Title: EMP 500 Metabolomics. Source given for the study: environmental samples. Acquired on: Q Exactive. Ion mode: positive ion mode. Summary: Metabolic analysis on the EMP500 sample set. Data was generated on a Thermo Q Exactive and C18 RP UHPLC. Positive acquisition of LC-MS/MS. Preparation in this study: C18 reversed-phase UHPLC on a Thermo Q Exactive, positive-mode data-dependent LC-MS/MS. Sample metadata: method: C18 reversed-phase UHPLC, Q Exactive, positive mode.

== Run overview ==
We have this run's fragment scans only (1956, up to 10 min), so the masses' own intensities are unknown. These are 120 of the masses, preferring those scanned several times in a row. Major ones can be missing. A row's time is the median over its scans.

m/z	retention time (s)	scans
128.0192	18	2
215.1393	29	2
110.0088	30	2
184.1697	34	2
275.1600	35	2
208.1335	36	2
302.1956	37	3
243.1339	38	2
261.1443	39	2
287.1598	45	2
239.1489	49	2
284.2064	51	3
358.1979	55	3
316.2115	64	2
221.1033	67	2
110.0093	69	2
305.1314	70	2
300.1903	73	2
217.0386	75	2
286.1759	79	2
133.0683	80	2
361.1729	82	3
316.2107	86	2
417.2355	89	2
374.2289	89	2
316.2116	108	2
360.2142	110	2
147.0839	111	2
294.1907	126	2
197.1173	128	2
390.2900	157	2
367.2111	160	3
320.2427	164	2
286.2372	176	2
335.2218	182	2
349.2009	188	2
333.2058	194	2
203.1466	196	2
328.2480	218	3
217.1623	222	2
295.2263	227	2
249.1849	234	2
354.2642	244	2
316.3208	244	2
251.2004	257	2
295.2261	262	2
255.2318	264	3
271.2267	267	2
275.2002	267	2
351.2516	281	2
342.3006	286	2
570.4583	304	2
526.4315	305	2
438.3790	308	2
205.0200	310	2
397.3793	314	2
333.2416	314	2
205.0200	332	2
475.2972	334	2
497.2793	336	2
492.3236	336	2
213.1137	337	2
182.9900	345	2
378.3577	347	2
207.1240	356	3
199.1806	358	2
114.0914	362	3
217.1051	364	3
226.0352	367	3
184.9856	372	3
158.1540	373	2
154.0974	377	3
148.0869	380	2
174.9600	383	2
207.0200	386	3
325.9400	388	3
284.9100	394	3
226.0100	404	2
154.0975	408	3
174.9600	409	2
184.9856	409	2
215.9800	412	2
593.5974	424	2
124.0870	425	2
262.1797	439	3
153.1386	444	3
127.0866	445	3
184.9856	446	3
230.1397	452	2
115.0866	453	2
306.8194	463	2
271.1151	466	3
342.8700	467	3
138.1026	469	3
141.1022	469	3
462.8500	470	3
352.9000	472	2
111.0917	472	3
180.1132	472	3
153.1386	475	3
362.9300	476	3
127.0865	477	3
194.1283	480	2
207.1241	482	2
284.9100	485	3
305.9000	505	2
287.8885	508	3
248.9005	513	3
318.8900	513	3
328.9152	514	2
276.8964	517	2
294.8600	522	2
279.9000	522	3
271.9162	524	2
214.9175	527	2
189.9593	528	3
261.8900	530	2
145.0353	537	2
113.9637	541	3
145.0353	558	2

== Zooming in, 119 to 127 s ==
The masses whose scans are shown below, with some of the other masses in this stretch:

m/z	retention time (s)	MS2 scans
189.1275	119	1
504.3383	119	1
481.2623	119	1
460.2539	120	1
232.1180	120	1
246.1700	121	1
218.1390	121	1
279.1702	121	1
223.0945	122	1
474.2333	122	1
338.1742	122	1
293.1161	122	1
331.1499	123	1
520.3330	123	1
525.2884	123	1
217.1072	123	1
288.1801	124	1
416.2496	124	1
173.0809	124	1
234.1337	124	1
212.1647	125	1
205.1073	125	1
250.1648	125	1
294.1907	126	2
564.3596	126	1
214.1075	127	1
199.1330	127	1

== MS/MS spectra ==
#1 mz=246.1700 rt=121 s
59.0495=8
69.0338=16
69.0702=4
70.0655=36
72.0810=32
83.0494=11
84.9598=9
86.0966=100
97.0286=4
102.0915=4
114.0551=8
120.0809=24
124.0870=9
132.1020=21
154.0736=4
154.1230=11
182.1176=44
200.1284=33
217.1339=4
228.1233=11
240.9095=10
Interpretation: The ion is C12H24NO4+. Estimated probability 0.99. Likely class: Carboxylic acids and derivatives.
Peak assignments:
- 200.1284: C10H18NO3+ loss of C2H6O
- 182.1176: C10H16NO2+
- 154.1230: C9H16NO+ loss of C3H8O3
- 132.1020: C6H14NO2+
- 120.0809: C8H10N+
- 114.0551: C5H8NO2+
- 102.0915: C5H12NO+
- 97.0286: C5H5O2+
- 86.0966: C5H12N+
- 83.0494: C5H7O+
- 72.0810: C4H10N+
- 70.0655: C4H8N+
- 69.0702: C5H9+
- 69.0338: C4H5O+
- 59.0495: C3H7O+

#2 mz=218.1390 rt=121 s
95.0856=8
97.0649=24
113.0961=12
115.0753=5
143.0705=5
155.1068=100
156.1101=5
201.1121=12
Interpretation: The ion is C10H20NO4+. Estimated probability 1.00.
Peak assignments:
- 201.1121: C10H17O4+ loss of NH3
- 155.1068: C9H15O2+ loss of CH5NO2
- 143.0705: C7H11O3+ loss of C3H9NO
- 115.0753: C6H11O2+
- 113.0961: C7H13O+
- 97.0649: C6H9O+
- 95.0856: C7H11+

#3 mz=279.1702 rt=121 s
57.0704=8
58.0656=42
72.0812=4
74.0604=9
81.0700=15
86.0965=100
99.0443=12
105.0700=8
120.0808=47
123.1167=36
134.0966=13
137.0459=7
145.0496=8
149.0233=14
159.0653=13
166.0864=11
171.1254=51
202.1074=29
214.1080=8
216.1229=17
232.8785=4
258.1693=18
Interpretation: C15H23N2O3+; most likely C15H22N2O3 as [M+H]+. No structure assigned. Estimated probability 0.94. Likely class: Carboxylic acids and derivatives.
Peak assignments:
- 166.0864: C9H12NO2+
- 149.0233: C8H5O3+
- 134.0966: C9H12N+
- 123.1167: C9H15+
- 120.0808: C8H10N+
- 105.0700: C8H9+
- 99.0443: C5H7O2+
- 86.0965: C5H12N+
- 81.0700: C6H9+
- 74.0604: C3H8NO+
- 72.0812: C4H10N+
- 58.0656: C3H8N+
- 57.0704: C4H9+

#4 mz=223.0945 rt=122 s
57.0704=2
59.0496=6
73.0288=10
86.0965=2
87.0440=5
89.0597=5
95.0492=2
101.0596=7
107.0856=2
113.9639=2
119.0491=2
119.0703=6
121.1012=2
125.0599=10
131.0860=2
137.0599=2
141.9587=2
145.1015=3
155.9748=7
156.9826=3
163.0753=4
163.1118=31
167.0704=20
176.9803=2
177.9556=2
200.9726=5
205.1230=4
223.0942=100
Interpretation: C10H16NaO4+; most likely C10H16O4 as [M+Na]+. No structure assigned. A better scan would help confirm this. Estimated probability 0.71.
Peak assignments:
- 223.0942: C10H16NaO4+ precursor
- 167.0704: C9H11O3+
- 163.0753: C10H11O2+
- 137.0599: C8H9O2+
- 131.0860: C10H11+
- 125.0599: C7H9O2+ loss of C3H7NaO2
- 121.1012: C9H13+
- 119.0703: C5H11O3+
- 119.0491: C8H7O+
- 107.0856: C8H11+
- 101.0596: C5H9O2+
- 95.0492: C6H7O+
- 89.0597: C4H9O2+
- 87.0440: C4H7O2+
- 73.0288: C3H5O2+
- 59.0496: C3H7O+
- 57.0704: C4H9+

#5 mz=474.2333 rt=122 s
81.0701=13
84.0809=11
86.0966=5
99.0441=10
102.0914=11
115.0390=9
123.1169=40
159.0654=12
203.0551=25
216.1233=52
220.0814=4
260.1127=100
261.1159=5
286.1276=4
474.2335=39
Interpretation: Best ion formula, uncertain: C22H36NO10+. Estimated probability 0.70.
Peak assignments:
- 474.2335: C22H36NO10+ precursor
- 286.1276: C13H20NO6+
- 260.1127: C11H18NO6+
- 220.0814: C8H14NO6+
- 216.1233: C10H18NO4+
- 203.0551: C8H11O6+
- 159.0654: C7H11O4+
- 123.1169: C9H15+
- 115.0390: C5H7O3+
- 102.0914: C5H12NO+
- 99.0441: C5H7O2+
- 86.0966: C5H12N+
- 84.0809: C5H10N+
- 81.0701: C6H9+

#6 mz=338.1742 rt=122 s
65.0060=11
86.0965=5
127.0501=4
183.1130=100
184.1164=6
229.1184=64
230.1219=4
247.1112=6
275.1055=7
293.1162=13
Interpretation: Ranked ion formulas (unconfirmed): C13H28N3O5S+ 0.12. Losses from the precursor: C2H7N to 293.1162.

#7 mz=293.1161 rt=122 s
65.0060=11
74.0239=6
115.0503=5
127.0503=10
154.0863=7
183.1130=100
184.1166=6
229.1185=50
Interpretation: C11H21N2O5S+; most likely C11H20N2O5S as [M+H]+. No structure assigned. Estimated probability 0.83.
Peak assignments:
- 229.1185: C10H17N2O4+ loss of CH4OS
- 183.1130: C9H15N2O2+
- 154.0863: C8H12NO2+
- 127.0503: C5H7N2O2+
- 115.0503: C4H7N2O2+
- 74.0239: C2H4NO2+
- 65.0060: CH5OS+

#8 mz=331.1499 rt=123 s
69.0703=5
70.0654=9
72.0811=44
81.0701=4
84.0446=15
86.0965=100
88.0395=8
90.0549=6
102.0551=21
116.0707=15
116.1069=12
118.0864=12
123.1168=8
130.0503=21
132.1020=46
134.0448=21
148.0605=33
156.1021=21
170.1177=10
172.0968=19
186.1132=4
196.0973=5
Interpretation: C14H23N2O7+; most likely C14H22N2O7 as [M+H]+. No structure assigned. Estimated probability 0.81. Likely class: Carboxylic acids and derivatives.
Peak assignments:
- 196.0973: C10H14NO3+
- 186.1132: C9H16NO3+
- 172.0968: C8H14NO3+
- 170.1177: C9H16NO2+
- 156.1021: C8H14NO2+
- 148.0605: C5H10NO4+
- 134.0448: C4H8NO4+
- 132.1020: C6H14NO2+
- 130.0503: C5H8NO3+
- 123.1168: C9H15+
- 118.0864: C5H12NO2+
- 116.1069: C6H14NO+
- 116.0707: C5H10NO2+
- 102.0551: C4H8NO2+
- 90.0549: C3H8NO2+
- 88.0395: C3H6NO2+
- 86.0965: C5H12N+
- 84.0446: C4H6NO+
- 81.0701: C6H9+
- 72.0811: C4H10N+
- 70.0654: C4H8N+
- 69.0703: C5H9+

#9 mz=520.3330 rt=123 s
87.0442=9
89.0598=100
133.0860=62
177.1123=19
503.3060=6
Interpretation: Putatively undecaethylene glycol (C22H46O12, [M+NH4]+): OCCOCCOCCOCCOCCOCCOCCOCCOCCOCCOCCO.
Peak assignments:
- 503.3060: C22H47O12+ loss of NH3
- 177.1123: C8H17O4+ from *CCOCCOCCOCCO
- 133.0860: C6H13O3+ from *CCOCCOCCO
- 89.0598: C4H9O2+ from *CCOCCO
- 87.0442: C4H7O2+

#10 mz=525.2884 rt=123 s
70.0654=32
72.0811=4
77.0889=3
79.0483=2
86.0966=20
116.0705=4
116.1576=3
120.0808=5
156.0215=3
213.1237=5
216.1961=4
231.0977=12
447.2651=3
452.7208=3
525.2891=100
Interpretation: Elutes with scan 9, and together they fit one molecule, C22H46O12, as [M+NH4]+ there and [M+Na]+ here. Without that clue: By mass alone: 120.0808 C8H10N+, 116.0705 C5H10NO2+, 86.0966 C5H12N+, 72.0811 C4H10N+, 70.0654 C4H8N+. Often a marker: 120.0808 (phenylalanine immonium), 86.0966 (leucine or isoleucine immonium), 70.0654 (proline immonium); isomers are possible.

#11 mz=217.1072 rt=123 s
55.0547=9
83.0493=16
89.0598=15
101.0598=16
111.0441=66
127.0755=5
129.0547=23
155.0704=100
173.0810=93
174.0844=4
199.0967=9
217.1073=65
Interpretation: The ion is C10H17O5+. Estimated probability 0.99.
Peak assignments:
- 217.1073: C10H17O5+ precursor
- 199.0967: C10H15O4+ loss of H2O
- 173.0810: C8H13O4+ loss of C2H4O
- 155.0704: C8H11O3+ loss of C2H6O2
- 129.0547: C6H9O3+ loss of C4H8O2
- 127.0755: C7H11O2+ loss of C3H6O3
- 111.0441: C6H7O2+
- 101.0598: C5H9O2+
- 89.0598: C4H9O2+
- 83.0493: C5H7O+
- 55.0547: C4H7+

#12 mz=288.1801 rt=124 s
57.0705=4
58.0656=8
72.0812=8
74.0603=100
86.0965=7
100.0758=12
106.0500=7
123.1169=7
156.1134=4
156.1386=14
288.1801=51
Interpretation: C14H26NO5+; most likely C14H25NO5 as [M+H]+. No structure assigned. Estimated probability 0.97.
Peak assignments:
- 288.1801: C14H26NO5+ precursor
- 156.1386: C9H18NO+
- 123.1169: C9H15+
- 106.0500: C3H8NO3+
- 100.0758: C5H10NO+
- 86.0965: C5H12N+
- 74.0603: C3H8NO+
- 72.0812: C4H10N+
- 58.0656: C3H8N+
- 57.0705: C4H9+
Ranked candidates for C14H25NO5 [M+H]+:
- COC(=O)CCC(=O)OC1CC(C)(C)N(O)C(C)(C)C1 (0.16)
- CC1(C)CC(OC(=O)CCCC(=O)O)CC(C)(C)N1O (in silico) (0.11)
- CC(CC(=O)O)C(=O)OC1CC(C)(C)N(O)C(C)(C)C1 (0.04)
- none of these (0.69)

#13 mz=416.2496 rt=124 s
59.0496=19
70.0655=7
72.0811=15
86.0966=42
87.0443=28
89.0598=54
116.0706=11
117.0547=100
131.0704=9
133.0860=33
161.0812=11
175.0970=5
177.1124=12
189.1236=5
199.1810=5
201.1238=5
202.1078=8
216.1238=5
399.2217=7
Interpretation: The ion is C17H38NO10+. Estimated probability 0.98.
Peak assignments:
- 399.2217: C17H35O10+ loss of NH3
- 216.1238: C10H18NO4+
- 202.1078: C9H16NO4+
- 177.1124: C8H17O4+
- 175.0970: C8H15O4+
- 161.0812: C7H13O4+
- 133.0860: C6H13O3+
- 131.0704: C6H11O3+
- 117.0547: C5H9O3+
- 89.0598: C4H9O2+
- 87.0443: C4H7O2+
- 59.0496: C3H7O+

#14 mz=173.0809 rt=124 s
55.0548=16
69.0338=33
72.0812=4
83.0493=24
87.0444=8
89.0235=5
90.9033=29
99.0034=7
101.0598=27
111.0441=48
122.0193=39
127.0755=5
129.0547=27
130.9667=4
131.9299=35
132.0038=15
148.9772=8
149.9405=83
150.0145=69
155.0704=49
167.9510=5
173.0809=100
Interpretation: The ion is C8H13O4+. May be an in-source fragment.

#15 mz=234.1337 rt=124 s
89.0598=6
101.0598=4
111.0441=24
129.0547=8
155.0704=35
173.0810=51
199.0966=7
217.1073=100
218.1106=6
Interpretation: The ion is C10H20NO5+. Estimated probability 1.00.
Peak assignments:
- 217.1073: C10H17O5+ loss of NH3
- 199.0966: C10H15O4+ loss of H2O + NH3
- 173.0810: C8H13O4+ loss of C2H7NO
- 155.0704: C8H11O3+
- 129.0547: C6H9O3+
- 111.0441: C6H7O2+
- 101.0598: C5H9O2+
- 89.0598: C4H9O2+

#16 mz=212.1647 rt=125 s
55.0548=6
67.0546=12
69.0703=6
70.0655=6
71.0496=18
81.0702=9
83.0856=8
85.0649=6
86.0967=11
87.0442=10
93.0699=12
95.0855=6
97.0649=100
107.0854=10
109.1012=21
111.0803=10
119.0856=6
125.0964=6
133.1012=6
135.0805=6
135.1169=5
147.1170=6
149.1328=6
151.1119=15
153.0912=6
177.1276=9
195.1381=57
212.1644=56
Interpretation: The ion is C12H22NO2+. Estimated probability 0.99.
Peak assignments:
- 212.1644: C12H22NO2+ precursor
- 195.1381: C12H19O2+ loss of NH3
- 177.1276: C12H17O+ loss of H2O + NH3
- 153.0912: C9H13O2+ loss of C3H9N
- 151.1119: C10H15O+ loss of C2H7NO
- 149.1328: C11H17+ loss of CH5NO2
- 147.1170: C11H15+
- 135.1169: C10H15+ loss of C2H7NO2
- 135.0805: C9H11O+
- 133.1012: C10H13+
- 125.0964: C8H13O+ loss of C4H9NO
- 119.0856: C9H11+
- 111.0803: C7H11O+
- 109.1012: C8H13+
- 107.0854: C8H11+
- 97.0649: C6H9O+
- 95.0855: C7H11+
- 93.0699: C7H9+
- 87.0442: C4H7O2+
- 86.0967: C5H12N+
- 85.0649: C5H9O+
- 83.0856: C6H11+
- 81.0702: C6H9+
- 71.0496: C4H7O+
- 70.0655: C4H8N+
- 69.0703: C5H9+
- 67.0546: C5H7+
- 55.0548: C4H7+

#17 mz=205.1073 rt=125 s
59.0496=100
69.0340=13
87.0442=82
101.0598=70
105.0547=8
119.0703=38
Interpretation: C9H17O5+; most likely C9H16O5 as [M+H]+. No structure assigned. Estimated probability 0.98.
Peak assignments:
- 119.0703: C5H11O3+ loss of C4H6O2
- 105.0547: C4H9O3+
- 101.0598: C5H9O2+
- 87.0442: C4H7O2+
- 69.0340: C4H5O+
- 59.0496: C3H7O+
Ranked candidates for C9H16O5 [M+H]+:
- [(2R)-4-methoxy-4-oxobutan-2-yl] (3R)-3-hydroxybutanoate, COC(=O)CC(C)OC(=O)CC(C)O (in silico) (0.11)
- none of these (0.89)

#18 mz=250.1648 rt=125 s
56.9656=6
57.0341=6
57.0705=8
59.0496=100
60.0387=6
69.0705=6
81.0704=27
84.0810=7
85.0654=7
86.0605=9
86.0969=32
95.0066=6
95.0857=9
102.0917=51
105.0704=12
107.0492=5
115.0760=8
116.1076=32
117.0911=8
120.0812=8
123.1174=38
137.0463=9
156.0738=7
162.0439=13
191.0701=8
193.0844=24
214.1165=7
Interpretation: Best ion formula, uncertain: C11H24NO5+. Estimated probability 0.61.
Peak assignments:
- 123.1174: C9H15+
- 120.0812: C8H10N+
- 117.0911: C6H13O2+
- 116.1076: C6H14NO+
- 115.0760: C6H11O2+
- 107.0492: C7H7O+
- 105.0704: C8H9+
- 102.0917: C5H12NO+
- 95.0857: C7H11+
- 86.0969: C5H12N+
- 86.0605: C4H8NO+
- 85.0654: C5H9O+
- 84.0810: C5H10N+
- 81.0704: C6H9+
- 69.0705: C5H9+
- 59.0496: C3H7O+
- 57.0705: C4H9+
- 57.0341: C3H5O+

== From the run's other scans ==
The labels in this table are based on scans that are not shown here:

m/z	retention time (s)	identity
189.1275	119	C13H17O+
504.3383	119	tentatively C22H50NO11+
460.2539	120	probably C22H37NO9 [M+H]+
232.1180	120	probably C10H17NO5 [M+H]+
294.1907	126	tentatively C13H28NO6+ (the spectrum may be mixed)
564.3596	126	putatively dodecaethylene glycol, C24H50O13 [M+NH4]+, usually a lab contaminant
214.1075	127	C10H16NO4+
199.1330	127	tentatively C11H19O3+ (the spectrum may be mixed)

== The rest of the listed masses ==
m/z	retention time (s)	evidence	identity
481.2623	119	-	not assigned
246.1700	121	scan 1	C12H24NO4+
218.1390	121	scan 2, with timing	probably [M+NH4]+ of the molecule that gives 223.0945 (C10H16O4)
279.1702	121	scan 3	probably C15H22N2O3 [M+H]+
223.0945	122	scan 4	probably C10H16O4 [M+Na]+
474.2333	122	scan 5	tentatively C22H36NO10+
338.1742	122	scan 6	not assigned
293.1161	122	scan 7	probably C11H20N2O5S [M+H]+
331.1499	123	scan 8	probably C14H22N2O7 [M+H]+
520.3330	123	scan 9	putatively undecaethylene glycol, C22H46O12 [M+NH4]+, usually a lab contaminant
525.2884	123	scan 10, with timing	probably [M+Na]+ of the molecule that gives 520.3330 (putatively undecaethylene glycol), usually a lab contaminant
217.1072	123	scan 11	C10H17O5+
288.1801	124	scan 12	probably C14H25NO5 [M+H]+
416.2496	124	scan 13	C17H38NO10+
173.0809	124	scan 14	probably C8H13O4+
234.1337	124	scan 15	C10H20NO5+
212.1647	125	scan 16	C12H22NO2+
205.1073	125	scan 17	probably C9H16O5 [M+H]+
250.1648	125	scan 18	tentatively C11H24NO5+

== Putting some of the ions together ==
- At 122 s, 2 masses probably come from one molecule, C10H16O4: 223.0945 [M+Na]+ and 218.1390 [M+NH4]+.
- At 123 s, 2 masses probably come from one molecule, putatively undecaethylene glycol (C22H46O12), usually a lab contaminant: 520.3330 [M+NH4]+ and 525.2884 [M+Na]+.